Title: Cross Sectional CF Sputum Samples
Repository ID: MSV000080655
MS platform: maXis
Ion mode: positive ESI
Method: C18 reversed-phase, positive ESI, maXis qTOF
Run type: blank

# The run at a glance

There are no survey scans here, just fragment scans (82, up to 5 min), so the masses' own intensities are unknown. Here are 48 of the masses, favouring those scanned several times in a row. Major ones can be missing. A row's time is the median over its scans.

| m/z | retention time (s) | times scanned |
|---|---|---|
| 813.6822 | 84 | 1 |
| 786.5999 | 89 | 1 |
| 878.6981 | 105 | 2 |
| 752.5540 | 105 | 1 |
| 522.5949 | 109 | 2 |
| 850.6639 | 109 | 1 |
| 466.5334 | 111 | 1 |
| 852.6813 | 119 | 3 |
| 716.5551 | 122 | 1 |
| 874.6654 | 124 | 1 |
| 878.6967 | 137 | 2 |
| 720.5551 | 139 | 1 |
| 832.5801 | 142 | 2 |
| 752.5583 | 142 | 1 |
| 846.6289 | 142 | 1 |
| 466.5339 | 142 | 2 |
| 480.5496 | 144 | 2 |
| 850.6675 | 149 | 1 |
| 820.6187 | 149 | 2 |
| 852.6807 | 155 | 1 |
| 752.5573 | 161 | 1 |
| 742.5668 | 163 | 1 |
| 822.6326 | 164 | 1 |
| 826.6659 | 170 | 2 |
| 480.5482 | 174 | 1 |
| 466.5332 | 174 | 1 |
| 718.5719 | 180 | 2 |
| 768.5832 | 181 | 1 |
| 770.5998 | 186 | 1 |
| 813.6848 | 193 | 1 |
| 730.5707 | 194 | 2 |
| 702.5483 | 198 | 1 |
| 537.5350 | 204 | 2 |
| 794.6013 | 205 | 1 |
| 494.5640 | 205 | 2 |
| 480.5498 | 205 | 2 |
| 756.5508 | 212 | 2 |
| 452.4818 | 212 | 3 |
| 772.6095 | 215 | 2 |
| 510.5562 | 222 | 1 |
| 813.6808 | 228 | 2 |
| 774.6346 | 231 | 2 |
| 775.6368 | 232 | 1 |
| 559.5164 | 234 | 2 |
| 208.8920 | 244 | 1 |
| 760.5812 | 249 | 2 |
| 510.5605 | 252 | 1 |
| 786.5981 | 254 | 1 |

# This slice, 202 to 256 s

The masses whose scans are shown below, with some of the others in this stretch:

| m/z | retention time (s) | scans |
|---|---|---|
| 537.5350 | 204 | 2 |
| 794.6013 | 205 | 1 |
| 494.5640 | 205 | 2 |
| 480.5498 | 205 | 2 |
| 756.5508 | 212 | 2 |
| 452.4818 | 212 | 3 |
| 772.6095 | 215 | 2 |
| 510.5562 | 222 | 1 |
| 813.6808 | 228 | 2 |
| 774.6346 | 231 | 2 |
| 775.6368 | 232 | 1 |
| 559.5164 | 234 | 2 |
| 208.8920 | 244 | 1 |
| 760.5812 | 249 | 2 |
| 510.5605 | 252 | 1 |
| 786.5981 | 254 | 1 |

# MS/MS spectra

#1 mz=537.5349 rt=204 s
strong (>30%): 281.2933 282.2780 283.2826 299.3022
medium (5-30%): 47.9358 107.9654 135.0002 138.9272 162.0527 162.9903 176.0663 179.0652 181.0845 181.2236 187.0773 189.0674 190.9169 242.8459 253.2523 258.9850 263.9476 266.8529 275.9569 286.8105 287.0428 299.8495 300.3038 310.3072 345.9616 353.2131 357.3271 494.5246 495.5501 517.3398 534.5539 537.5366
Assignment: Best ion formula, uncertain: C34H69N2O2+. Confidence 0.81.
Fragment ions: 253.2523: C17H33O+ | 281.2933: C18H37N2+ | 282.2780: C18H36NO+ | 537.5366: C34H69N2O2+ precursor
Ranked candidates for C34H68N2O2 [M+H]+: N-[2-(hexadecanoylamino)ethyl]hexadecanamide, CCCCCCCCCCCCCCCC(=O)NCCNC(=O)CCCCCCCCCCCCCCC 0.29 | 2-hexyl-N-[2-(2-hexyldecanoylamino)ethyl]decanamide, CCCCCCCCC(CCCCCC)C(=O)NCCNC(=O)C(CCCCCC)CCCCCCCC 0.04 | something else 0.67

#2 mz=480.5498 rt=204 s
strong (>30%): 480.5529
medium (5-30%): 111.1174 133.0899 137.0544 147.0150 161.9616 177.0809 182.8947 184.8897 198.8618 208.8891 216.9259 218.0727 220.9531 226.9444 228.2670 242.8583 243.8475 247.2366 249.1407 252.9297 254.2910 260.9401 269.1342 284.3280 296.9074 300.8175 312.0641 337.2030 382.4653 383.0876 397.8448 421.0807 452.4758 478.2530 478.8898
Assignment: Best ion formula, uncertain: C33H70N+.

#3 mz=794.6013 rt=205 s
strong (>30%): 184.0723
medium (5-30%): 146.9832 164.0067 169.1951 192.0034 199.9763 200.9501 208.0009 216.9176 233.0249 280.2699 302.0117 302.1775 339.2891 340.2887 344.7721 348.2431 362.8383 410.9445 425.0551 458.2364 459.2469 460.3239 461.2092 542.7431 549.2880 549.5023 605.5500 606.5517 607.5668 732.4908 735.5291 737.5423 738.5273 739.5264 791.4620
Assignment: Best ion formula, uncertain: C46H85NO7P+. A better scan would help confirm this.

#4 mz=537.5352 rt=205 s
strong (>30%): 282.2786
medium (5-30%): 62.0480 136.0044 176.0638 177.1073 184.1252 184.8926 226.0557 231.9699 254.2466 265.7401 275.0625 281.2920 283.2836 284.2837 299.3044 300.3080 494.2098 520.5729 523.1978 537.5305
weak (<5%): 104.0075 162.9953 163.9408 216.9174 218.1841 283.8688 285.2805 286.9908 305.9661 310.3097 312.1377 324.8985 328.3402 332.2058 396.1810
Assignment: Best ion formula, uncertain: C34H69N2O2+. Confidence 0.57.
Fragment ions: 254.2466: C16H32NO+ | 282.2786: C18H36NO+ | 285.2805: C18H37O2+ | 299.3044: C18H39N2O+ | 310.3097: C20H40NO+ | 537.5305: C34H69N2O2+ precursor
Ranked candidates for C34H68N2O2 [M+H]+: N-[2-(hexadecanoylamino)ethyl]hexadecanamide, CCCCCCCCCCCCCCCC(=O)NCCNC(=O)CCCCCCCCCCCCCCC 0.33 | something else 0.67

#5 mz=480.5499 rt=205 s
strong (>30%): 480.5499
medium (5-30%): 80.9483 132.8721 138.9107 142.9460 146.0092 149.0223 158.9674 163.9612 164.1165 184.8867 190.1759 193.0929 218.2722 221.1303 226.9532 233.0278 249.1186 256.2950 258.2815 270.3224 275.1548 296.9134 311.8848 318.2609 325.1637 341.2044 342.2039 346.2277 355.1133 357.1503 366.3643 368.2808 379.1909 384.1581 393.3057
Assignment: Best ion formula, uncertain: C33H70N+. Much of the strong signal is not assigned to this ion.

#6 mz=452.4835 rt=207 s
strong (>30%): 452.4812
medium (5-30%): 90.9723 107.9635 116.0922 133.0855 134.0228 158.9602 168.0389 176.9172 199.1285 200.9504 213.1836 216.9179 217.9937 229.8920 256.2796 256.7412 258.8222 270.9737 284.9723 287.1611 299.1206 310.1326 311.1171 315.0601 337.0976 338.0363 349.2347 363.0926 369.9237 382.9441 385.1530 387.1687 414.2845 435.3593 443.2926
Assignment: Best ion formula, uncertain: C30H62NO+. A better scan would help confirm this. Much of the strong signal is not assigned to this ion.

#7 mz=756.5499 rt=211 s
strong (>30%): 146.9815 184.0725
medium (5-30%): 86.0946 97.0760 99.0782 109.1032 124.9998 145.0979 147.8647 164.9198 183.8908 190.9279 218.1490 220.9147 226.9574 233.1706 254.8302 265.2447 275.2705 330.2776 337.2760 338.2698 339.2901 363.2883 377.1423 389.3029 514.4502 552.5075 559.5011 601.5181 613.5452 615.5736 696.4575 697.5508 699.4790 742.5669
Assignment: Likely the lipid PC 34:3 (C42H78NO8P, [M+H]+).

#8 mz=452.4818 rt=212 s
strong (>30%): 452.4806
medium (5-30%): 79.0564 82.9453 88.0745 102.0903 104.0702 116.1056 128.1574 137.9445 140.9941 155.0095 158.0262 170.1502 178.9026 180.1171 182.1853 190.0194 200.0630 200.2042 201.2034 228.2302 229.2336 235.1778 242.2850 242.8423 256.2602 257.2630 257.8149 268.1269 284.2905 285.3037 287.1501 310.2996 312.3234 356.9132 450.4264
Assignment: Best ion formula, uncertain: C30H62NO+.

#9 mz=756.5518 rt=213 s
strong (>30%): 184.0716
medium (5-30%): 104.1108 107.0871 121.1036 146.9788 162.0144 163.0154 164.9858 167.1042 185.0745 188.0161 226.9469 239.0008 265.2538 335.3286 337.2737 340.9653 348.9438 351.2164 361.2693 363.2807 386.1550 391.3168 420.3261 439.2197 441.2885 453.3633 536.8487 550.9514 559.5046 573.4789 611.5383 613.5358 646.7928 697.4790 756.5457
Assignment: Best ion formula, uncertain: C42H79NO8P+. Confidence 0.81. Likely class: Glycerophospholipids.
Fragment ions: 163.0154: C5H8O4P+ | 265.2538: C18H33O+ | 335.3286: C23H43O+ | 337.2737: C21H37O3+ | 351.2164: C20H31O5+ | 420.3261: C22H47NO4P+ | 559.5046: C37H67O3+ | 611.5383: C41H71O3+ | 697.4790: C39H70O8P+ | 756.5457: C42H79NO8P+ precursor

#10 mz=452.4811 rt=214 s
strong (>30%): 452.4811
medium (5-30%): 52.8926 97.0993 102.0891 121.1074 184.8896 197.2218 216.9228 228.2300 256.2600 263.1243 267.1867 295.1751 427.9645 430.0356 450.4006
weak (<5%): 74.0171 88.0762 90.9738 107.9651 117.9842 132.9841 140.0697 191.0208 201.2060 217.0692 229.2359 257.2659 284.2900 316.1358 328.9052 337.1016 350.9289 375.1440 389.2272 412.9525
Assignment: Best ion formula, uncertain: C30H62NO+.

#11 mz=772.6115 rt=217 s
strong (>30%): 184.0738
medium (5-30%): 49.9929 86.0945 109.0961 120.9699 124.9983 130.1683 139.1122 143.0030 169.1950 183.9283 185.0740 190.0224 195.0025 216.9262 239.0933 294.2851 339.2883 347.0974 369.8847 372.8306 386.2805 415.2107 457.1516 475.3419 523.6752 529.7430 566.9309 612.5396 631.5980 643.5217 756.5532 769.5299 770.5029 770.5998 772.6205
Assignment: Formula: undetermined. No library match.

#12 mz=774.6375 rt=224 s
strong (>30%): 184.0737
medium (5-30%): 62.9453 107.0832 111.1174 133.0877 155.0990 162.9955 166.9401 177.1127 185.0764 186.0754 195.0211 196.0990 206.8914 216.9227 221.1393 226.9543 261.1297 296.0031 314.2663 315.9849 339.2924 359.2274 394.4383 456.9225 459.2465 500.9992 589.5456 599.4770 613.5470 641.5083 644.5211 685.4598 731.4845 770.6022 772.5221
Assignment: ether phosphatidylcholine; PC O-36:1; C44H88NO7P; [M+H]+. Only the total of carbons and double bonds is known.
Fragment ions: 111.1174: C8H15+ | 195.0211: C9H8O3P+ | 339.2924: C24H37N+• | 394.4383: C27H56N+ | 599.4770: C35H68O5P+

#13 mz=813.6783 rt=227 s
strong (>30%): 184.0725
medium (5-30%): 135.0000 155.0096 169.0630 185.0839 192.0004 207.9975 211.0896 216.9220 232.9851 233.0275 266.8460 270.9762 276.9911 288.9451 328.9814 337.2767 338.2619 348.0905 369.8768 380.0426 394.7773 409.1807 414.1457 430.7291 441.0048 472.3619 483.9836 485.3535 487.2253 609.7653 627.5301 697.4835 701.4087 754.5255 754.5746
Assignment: Best ion formula, uncertain: C47H94N2O6P+. A better scan would help confirm this. Confidence 0.70.
Fragment ions: 169.0630: C5H14O4P+ | 485.3535: C26H50N2O4P+

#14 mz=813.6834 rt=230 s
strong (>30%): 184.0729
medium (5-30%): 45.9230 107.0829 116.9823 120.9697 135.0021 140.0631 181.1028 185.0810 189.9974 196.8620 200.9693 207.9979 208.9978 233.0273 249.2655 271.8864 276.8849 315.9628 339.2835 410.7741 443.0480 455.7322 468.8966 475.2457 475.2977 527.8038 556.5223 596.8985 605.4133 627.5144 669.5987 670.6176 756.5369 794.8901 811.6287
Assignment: Ion C47H94N2O6P+, likely [M+H]+ of C47H93N2O6P; structure open.

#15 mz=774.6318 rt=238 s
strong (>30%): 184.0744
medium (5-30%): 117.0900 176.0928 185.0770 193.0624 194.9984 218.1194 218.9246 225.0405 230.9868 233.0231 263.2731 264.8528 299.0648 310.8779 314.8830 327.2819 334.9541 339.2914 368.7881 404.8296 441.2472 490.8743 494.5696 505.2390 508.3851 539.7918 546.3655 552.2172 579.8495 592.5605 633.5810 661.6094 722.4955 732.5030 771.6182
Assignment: [M+H]+ of PC O-36:1, C44H88NO7P (rule-based lipid annotation).
Fragment ions: 117.0900: C6H13O2+ | 176.0928: C7H14NO4+ | 193.0624: C7H14O4P+ | 263.2731: C19H35+ | 633.5810: C41H77O4+ | 661.6094: C43H81O4+

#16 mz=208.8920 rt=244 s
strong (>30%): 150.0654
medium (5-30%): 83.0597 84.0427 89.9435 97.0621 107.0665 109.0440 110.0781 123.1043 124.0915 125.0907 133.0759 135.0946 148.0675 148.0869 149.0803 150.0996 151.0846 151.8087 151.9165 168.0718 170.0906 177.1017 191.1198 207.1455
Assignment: Formula: undetermined. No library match.

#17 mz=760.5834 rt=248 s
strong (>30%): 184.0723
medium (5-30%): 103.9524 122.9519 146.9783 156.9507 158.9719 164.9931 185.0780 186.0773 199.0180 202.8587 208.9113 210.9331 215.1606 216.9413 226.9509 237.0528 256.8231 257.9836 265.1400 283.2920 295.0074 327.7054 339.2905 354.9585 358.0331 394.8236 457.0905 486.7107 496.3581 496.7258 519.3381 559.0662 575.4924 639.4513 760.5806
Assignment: Likely the lipid PC 34:1 (C42H82NO8P, [M+H]+).

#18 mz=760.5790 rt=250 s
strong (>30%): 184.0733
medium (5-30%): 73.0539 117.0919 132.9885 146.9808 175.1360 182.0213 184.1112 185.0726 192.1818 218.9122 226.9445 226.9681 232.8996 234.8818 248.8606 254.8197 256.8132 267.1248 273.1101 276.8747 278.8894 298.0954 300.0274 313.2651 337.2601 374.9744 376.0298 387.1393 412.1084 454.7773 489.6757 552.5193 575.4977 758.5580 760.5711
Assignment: Best ion formula, uncertain: C42H83NO8P+. A better scan would help confirm this.

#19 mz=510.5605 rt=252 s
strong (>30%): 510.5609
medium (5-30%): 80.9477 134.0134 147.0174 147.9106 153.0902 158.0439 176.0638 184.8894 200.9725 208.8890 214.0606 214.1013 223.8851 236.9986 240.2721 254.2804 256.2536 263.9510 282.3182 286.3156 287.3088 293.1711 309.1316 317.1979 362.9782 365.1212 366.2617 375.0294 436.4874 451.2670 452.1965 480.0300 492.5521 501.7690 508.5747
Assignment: Best ion formula, uncertain: C34H72NO+. Much of the strong signal is not assigned to this ion.

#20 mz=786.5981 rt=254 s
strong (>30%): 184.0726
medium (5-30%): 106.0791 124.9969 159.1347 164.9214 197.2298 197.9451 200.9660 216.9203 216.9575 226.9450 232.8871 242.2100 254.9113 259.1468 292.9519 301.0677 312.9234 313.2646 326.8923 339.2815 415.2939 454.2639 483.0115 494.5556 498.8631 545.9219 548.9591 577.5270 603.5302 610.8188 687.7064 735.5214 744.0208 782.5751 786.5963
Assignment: Level 3: PC 36:2 | C44H84NO8P | [M+H]+. Sum composition; the individual chains are not resolved.
Fragment ions: 242.2100: C14H28NO2+ | 786.5963: C44H85NO8P+ precursor

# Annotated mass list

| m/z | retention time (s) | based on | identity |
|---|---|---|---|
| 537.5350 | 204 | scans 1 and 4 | tentatively C34H69N2O2+ |
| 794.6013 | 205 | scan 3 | tentatively C46H85NO7P+ |
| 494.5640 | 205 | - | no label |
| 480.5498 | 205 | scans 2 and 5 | tentatively C33H70N+ |
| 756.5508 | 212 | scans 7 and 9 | likely PC 34:3, C42H78NO8P [M+H]+ |
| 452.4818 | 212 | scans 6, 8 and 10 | tentatively C30H62NO+ (the spectrum may be mixed) |
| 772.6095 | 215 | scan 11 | no label |
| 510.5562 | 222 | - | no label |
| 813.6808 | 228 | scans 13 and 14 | probably C47H93N2O6P [M+H]+ |
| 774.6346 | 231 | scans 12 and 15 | PC O-36:1, C44H88NO7P [M+H]+ |
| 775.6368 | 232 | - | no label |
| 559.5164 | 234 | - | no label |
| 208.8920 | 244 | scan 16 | no label |
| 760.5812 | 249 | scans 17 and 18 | likely PC 34:1, C42H82NO8P [M+H]+ |
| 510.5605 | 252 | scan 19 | tentatively C34H72NO+ (the spectrum may be mixed) |
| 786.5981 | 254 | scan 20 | PC 36:2, C44H84NO8P [M+H]+ |